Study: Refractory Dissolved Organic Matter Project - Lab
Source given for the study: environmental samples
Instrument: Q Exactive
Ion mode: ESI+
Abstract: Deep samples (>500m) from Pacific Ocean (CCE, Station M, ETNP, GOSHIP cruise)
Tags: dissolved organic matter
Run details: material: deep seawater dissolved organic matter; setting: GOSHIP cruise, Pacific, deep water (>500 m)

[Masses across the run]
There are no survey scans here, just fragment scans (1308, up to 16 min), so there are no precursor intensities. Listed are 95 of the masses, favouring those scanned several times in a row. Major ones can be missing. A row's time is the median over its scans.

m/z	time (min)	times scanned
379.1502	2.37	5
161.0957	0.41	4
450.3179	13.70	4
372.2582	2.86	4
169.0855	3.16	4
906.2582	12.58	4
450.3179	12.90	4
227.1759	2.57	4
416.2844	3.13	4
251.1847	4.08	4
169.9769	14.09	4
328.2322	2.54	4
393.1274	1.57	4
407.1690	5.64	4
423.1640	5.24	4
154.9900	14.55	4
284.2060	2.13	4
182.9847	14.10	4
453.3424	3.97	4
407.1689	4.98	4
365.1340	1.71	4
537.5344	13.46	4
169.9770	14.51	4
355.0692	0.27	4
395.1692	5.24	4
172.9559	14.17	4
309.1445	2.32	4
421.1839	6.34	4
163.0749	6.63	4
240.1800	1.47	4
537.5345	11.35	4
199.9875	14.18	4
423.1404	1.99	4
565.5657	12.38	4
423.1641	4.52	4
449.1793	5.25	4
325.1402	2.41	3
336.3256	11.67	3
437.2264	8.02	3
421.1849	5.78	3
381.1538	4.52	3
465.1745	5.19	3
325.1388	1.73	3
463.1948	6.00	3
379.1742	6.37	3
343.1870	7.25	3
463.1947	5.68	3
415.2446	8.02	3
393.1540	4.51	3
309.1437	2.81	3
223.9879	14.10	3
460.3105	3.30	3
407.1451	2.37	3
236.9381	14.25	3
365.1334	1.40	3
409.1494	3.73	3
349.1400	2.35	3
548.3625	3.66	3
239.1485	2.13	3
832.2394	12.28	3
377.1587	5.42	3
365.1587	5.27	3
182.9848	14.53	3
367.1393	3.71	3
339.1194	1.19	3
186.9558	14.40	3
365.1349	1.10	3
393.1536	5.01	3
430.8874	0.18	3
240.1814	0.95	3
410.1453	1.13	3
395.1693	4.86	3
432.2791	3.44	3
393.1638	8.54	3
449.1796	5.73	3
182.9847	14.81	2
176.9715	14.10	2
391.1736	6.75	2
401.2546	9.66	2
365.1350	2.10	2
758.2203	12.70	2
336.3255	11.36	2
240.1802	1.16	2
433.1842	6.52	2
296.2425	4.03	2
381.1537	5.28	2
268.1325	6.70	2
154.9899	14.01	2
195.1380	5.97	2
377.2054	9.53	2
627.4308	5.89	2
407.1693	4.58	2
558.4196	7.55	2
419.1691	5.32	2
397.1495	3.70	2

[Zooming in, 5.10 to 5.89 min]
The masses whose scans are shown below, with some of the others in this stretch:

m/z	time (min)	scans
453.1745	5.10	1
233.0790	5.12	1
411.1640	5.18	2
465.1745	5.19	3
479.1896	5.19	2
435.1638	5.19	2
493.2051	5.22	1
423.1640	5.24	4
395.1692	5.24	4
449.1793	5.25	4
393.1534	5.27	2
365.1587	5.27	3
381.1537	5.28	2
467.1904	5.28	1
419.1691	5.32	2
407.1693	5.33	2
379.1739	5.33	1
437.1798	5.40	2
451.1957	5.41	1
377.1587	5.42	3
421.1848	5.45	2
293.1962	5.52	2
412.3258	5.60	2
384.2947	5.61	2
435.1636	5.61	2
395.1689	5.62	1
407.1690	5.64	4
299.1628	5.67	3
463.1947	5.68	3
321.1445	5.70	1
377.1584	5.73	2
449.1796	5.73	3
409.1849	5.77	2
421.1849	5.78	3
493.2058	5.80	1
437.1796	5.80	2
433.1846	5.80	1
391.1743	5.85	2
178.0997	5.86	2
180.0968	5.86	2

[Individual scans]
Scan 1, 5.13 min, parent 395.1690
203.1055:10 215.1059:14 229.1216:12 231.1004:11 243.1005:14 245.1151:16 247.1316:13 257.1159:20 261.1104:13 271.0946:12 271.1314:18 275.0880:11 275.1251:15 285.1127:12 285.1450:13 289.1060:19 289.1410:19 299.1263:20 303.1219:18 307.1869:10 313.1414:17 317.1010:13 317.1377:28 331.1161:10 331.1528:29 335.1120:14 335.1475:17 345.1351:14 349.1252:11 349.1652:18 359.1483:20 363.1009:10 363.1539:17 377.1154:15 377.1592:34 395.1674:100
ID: C20H27O8+; most likely C20H26O8 as [M+H]+. No structure assigned.
Assigned peaks: 203.1055: C13H15O2+ | 215.1059: C14H15O2+ | 229.1216: C15H17O2+ | 231.1004: C14H15O3+ | 243.1005: C15H15O3+ | 247.1316: C15H19O3+ | 257.1159: C16H17O3+ | 261.1104: C15H17O4+ | 271.1314: C17H19O3+ | 289.1060: C16H17O5+ | 299.1263: C18H19O4+ | 303.1219: C17H19O5+ loss of C3H8O3 | 313.1414: C19H21O4+ | 317.1010: C17H17O6+ | 317.1377: C18H21O5+ loss of C2H6O3 | 331.1161: C18H19O6+ | 331.1528: C19H23O5+ loss of CH2O2 + H2O | 335.1120: C17H19O7+ loss of C3H8O | 335.1475: C18H23O6+ loss of C2H4O2 | 359.1483: C20H23O6+ loss of 2 H2O | 377.1592: C20H25O7+ loss of H2O | 395.1674: C20H27O8+ (precursor)

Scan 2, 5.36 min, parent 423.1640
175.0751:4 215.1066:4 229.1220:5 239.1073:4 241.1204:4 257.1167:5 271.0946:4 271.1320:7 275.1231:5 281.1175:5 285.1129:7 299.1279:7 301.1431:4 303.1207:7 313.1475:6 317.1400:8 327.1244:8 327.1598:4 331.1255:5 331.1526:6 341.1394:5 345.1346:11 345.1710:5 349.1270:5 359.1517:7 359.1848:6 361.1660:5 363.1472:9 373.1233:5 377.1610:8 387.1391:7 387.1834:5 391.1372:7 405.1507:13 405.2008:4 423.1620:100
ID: C21H27O9+; most likely C21H26O9 as [M+H]+. No structure assigned.

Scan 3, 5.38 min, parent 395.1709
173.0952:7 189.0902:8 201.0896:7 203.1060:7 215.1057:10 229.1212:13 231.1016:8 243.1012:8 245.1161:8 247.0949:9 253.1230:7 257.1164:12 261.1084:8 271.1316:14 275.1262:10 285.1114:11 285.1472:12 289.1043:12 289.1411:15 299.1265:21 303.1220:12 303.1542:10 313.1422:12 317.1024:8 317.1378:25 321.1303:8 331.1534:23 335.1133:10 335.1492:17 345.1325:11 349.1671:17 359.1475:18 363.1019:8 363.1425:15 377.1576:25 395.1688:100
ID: C20H27O8+; most likely C20H26O8 as [M+H]+. No structure assigned.
Assigned peaks: 173.0952: C12H13O+ | 189.0902: C12H13O2+ | 201.0896: C13H13O2+ | 203.1060: C13H15O2+ | 215.1057: C14H15O2+ | 229.1212: C15H17O2+ | 243.1012: C15H15O3+ | 245.1161: C15H17O3+ | 247.0949: C14H15O4+ | 257.1164: C16H17O3+ | 271.1316: C17H19O3+ | 275.1262: C16H19O4+ | 285.1114: C17H17O4+ | 285.1472: C18H21O3+ | 289.1411: C17H21O4+ | 299.1265: C18H19O4+ | 303.1220: C17H19O5+ loss of C3H8O3 | 313.1422: C19H21O4+ | 317.1378: C18H21O5+ loss of C2H6O3 | 331.1534: C19H23O5+ loss of CH2O2 + H2O | 345.1325: C19H21O6+ | 359.1475: C20H23O6+ loss of 2 H2O | 363.1425: C19H23O7+ loss of CH4O | 377.1576: C20H25O7+ loss of H2O | 395.1688: C20H27O8+ (precursor)

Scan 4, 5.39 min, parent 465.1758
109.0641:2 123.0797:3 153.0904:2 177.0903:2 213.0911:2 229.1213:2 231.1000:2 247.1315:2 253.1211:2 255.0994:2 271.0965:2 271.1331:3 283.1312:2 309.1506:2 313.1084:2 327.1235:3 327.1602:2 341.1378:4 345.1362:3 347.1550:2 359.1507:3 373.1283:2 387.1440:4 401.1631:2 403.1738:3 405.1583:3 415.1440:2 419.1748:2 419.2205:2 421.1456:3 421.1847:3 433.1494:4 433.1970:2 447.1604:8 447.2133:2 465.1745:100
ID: Best ion formula, uncertain: C23H29O10+. A better scan would help confirm this.

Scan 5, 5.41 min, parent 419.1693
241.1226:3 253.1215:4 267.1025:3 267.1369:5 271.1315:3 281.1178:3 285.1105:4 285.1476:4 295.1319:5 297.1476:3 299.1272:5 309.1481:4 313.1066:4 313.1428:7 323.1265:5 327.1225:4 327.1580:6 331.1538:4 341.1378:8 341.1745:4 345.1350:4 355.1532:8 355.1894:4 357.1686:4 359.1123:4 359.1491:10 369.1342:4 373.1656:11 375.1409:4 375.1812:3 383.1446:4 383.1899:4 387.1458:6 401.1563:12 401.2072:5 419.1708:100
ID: Precursor loses CH2O2 + H2O to 355.1532.

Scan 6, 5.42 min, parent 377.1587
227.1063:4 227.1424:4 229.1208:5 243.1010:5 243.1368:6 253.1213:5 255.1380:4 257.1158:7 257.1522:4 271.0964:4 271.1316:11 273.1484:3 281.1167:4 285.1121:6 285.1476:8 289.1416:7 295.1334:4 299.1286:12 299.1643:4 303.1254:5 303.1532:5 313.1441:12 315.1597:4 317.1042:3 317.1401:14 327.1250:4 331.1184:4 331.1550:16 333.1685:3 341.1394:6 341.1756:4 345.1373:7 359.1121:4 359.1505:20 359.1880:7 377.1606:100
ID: Precursor loses CO2 to 333.1685.

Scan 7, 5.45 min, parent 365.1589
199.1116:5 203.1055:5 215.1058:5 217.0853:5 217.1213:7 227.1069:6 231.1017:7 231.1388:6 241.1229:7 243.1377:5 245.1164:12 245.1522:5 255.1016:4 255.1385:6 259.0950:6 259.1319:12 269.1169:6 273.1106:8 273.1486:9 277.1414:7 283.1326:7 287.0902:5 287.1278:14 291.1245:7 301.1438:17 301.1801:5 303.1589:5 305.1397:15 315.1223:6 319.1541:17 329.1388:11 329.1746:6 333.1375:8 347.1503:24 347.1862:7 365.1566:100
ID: C19H25O7+; most likely C19H24O7 as [M+H]+. No structure assigned.

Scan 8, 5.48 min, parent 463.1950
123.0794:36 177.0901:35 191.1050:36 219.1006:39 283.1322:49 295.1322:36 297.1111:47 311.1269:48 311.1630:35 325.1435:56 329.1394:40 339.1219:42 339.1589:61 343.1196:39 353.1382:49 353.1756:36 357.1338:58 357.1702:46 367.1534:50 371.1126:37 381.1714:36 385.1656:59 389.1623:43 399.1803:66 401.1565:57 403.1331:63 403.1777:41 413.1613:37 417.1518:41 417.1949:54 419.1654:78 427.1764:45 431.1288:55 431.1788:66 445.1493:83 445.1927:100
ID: Best ion formula, uncertain: C24H31O9+.

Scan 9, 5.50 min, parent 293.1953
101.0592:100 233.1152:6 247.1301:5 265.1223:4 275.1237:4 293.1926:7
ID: Composition C14H29O6+; not identified further.
Assigned peaks: 101.0592: C5H9O2+ | 293.1926: C14H29O6+ (precursor)

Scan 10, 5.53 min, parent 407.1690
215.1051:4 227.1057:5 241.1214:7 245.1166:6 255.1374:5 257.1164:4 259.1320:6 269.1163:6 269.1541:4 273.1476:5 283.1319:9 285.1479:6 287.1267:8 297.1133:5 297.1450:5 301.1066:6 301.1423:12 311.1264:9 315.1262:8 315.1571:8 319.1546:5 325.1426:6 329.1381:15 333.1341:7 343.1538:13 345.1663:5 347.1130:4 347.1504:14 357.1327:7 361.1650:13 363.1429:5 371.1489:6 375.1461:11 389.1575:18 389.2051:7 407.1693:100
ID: C21H27O8+; most likely C21H26O8 as [M+H]+. No structure assigned.
Assigned peaks: 215.1051: C14H15O2+ | 227.1057: C15H15O2+ | 241.1214: C16H17O2+ | 245.1166: C15H17O3+ | 255.1374: C17H19O2+ | 257.1164: C16H17O3+ | 259.1320: C16H19O3+ | 269.1163: C17H17O3+ | 273.1476: C17H21O3+ | 283.1319: C18H19O3+ | 285.1479: C18H21O3+ | 287.1267: C17H19O4+ | 301.1066: C17H17O5+ | 301.1423: C18H21O4+ | 311.1264: C19H19O4+ | 315.1571: C19H23O4+ loss of C2H4O4 | 325.1426: C20H21O4+ | 329.1381: C19H21O5+ loss of C2H6O3 | 343.1538: C20H23O5+ loss of CH2O2 + H2O | 357.1327: C20H21O6+ | 363.1429: C19H23O7+ loss of C2H4O | 389.1575: C21H25O7+ loss of H2O | 407.1693: C21H27O8+ (precursor)

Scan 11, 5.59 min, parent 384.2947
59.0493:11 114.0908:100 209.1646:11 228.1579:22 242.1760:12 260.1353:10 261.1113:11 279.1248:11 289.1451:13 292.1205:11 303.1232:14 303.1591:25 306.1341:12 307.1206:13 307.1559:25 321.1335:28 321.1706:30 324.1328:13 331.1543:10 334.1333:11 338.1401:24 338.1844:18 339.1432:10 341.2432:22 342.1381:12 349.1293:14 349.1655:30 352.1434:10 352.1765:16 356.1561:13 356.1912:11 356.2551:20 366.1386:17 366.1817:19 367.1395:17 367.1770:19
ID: Best ion formula, uncertain: C18H42NO7+. The call may need more than this one scan.

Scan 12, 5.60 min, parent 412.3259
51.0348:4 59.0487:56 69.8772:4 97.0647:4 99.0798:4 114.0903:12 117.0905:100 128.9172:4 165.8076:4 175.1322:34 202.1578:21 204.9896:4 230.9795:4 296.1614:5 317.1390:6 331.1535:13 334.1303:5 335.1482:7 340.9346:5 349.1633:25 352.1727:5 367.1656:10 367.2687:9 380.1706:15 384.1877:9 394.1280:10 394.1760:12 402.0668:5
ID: Best ion formula, uncertain: C20H46NO7+.
Assigned peaks: 59.0487: C3H7O+ | 97.0647: C6H9O+ | 99.0798: C6H11O+ | 117.0905: C6H13O2+ | 175.1322: C9H19O3+ | 202.1578: C14H20N+ | 367.2687: C18H39O7+ loss of C2H7N

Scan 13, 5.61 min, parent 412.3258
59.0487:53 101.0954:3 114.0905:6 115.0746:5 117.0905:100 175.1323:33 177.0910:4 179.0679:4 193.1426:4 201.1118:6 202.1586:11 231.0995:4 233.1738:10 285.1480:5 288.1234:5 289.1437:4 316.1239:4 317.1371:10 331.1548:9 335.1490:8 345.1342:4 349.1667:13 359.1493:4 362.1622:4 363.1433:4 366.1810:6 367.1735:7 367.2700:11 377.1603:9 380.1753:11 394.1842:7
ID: C20H46NO7+; most likely C20H42O7 as [M+NH4]+. No structure assigned. Likely class: Organooxygen compounds.
Assigned peaks: 59.0487: C3H7O+ | 115.0746: C6H11O2+ | 117.0905: C6H13O2+ | 175.1323: C9H19O3+ | 177.0910: C11H13O2+ | 193.1426: C9H21O4+ | 201.1118: C10H17O4+ | 202.1586: C14H20N+
Possible structures for C20H42O7 [M+NH4]+ (probability): 0.34 CCOC(C)COC(C)COC(C)COC(C)COC(C)COC(C)CO | 0.19 CCOCC(C)OCC(C)OCC(C)OCC(C)OCC(C)OCC(C)O | 0.47 none of these

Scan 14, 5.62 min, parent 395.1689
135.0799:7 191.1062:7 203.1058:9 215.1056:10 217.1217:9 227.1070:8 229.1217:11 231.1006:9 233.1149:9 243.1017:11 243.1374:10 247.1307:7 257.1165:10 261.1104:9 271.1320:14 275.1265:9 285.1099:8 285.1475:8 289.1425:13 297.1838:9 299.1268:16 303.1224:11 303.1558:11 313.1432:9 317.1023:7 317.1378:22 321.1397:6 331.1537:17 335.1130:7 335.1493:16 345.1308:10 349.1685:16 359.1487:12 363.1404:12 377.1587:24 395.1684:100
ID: C20H27O8+; most likely C20H26O8 as [M+H]+. No structure assigned.
Assigned peaks: 135.0799: C9H11O+ | 191.1062: C12H15O2+ | 203.1058: C13H15O2+ | 215.1056: C14H15O2+ | 217.1217: C14H17O2+ | 229.1217: C15H17O2+ | 231.1006: C14H15O3+ | 243.1374: C16H19O2+ | 257.1165: C16H17O3+ | 261.1104: C15H17O4+ | 271.1320: C17H19O3+ | 275.1265: C16H19O4+ | 285.1099: C17H17O4+ | 285.1475: C18H21O3+ | 289.1425: C17H21O4+ | 299.1268: C18H19O4+ | 303.1224: C17H19O5+ loss of C3H8O3 | 313.1432: C19H21O4+ | 317.1378: C18H21O5+ loss of C2H6O3 | 331.1537: C19H23O5+ loss of CH2O2 + H2O | 345.1308: C19H21O6+ | 359.1487: C20H23O6+ loss of 2 H2O | 377.1587: C20H25O7+ loss of H2O | 395.1684: C20H27O8+ (precursor)

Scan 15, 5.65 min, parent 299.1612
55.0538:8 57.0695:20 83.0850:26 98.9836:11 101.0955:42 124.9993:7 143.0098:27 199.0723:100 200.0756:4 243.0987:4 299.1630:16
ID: [M+H]+ of Bis(2-butoxyethyl) hydrogen phosphate (C12H27O6P); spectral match. CCCCOCCOP(=O)(O)OCCOCCCC No standard was run, so an isomer is possible.
Assigned peaks: 55.0538: C4H7+ | 57.0695: C4H9+ from *CCCC | 83.0850: C6H11+ | 98.9836: H4O4P+ | 101.0955: C6H13O+ from *CCOCCCC | 143.0098: C2H8O5P+ | 199.0723: C6H16O5P+ from *OP(=O)(O)OCCOCCCC | 243.0987: C8H20O6P+ from *OCCOP(=O)(O)OCCOCCCC | 299.1630: C12H28O6P+ (precursor)

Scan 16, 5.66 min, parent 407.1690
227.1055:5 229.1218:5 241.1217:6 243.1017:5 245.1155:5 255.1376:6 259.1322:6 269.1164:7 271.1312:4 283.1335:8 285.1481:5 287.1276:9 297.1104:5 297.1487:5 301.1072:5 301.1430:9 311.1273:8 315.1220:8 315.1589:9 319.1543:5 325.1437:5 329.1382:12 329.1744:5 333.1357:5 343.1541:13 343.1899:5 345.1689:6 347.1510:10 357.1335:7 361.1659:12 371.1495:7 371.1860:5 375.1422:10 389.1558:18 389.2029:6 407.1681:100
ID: C21H27O8+; most likely C21H26O8 as [M+H]+. No structure assigned.

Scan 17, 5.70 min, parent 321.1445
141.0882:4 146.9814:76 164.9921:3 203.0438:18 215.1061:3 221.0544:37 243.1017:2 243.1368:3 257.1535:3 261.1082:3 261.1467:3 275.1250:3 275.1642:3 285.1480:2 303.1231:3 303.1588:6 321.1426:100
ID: [M+Na]+ of C12H27O6P, probably Bis(2-butoxyethyl) hydrogen phosphate, CCCCOCCOP(=O)(O)OCCOCCCC. Likely class: Organic phosphoric acids and derivatives.
Assigned peaks: 141.0882: C6H14NaO2+ | 146.9814: C2H5NaO4P+ | 203.0438: C6H13NaO4P+ | 221.0544: C6H15NaO5P+ | 321.1426: C12H27NaO6P+ (precursor)
Possible structures for C12H27O6P [M+Na]+ (probability): 0.79 Bis(2-butoxyethyl) hydrogen phosphate, CCCCOCCOP(=O)(O)OCCOCCCC | 0.21 none of these

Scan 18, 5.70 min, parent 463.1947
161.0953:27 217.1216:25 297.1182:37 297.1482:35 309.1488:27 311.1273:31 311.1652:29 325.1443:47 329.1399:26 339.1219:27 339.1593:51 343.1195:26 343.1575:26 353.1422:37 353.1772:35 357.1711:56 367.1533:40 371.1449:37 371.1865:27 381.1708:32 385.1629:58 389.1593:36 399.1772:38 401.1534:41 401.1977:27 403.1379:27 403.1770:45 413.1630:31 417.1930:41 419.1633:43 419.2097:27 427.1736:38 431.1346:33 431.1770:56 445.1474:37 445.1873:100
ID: Composition C24H31O9+; not identified further. A better scan would help confirm this.

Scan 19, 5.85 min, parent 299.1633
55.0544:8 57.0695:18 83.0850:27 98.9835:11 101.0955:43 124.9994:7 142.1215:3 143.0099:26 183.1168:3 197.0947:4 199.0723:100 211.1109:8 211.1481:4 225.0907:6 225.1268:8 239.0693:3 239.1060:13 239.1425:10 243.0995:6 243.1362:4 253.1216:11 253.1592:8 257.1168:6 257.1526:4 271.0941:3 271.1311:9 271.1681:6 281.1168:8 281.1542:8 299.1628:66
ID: Best ion formula, uncertain: C19H23O3+. May be an in-source fragment.

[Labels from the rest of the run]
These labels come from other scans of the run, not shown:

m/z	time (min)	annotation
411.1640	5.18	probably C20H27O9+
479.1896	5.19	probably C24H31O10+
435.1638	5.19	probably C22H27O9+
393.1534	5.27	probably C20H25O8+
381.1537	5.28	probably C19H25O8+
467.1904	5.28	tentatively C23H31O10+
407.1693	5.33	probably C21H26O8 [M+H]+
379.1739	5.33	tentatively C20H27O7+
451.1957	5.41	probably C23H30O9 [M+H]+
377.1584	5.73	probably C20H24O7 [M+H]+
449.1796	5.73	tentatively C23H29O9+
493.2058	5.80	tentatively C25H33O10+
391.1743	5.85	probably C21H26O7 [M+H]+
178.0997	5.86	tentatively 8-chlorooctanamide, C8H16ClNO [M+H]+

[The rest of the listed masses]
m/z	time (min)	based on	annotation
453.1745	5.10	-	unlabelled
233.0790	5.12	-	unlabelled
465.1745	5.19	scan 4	tentatively C23H29O10+
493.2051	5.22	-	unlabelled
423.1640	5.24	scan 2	probably C21H26O9 [M+H]+
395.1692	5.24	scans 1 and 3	probably C20H26O8 [M+H]+
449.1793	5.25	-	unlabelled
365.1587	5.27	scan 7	probably C19H24O7 [M+H]+
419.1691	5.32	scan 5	unlabelled
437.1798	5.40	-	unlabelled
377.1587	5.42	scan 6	unlabelled
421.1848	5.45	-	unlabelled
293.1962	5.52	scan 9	C14H29O6+
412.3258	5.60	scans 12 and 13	probably C20H42O7 [M+NH4]+
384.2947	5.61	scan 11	tentatively C18H42NO7+
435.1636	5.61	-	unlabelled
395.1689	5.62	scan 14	probably C20H26O8 [M+H]+
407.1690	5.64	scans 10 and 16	probably C21H26O8 [M+H]+
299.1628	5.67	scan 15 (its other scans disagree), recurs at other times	putatively Bis(2-butoxyethyl) hydrogen phosphate, C12H27O6P [M+H]+, usually a lab contaminant (perhaps background, or a peak's tail)
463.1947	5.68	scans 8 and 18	tentatively C24H31O9+
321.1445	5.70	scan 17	likely Bis(2-butoxyethyl) hydrogen phosphate, C12H27O6P [M+Na]+, usually a lab contaminant
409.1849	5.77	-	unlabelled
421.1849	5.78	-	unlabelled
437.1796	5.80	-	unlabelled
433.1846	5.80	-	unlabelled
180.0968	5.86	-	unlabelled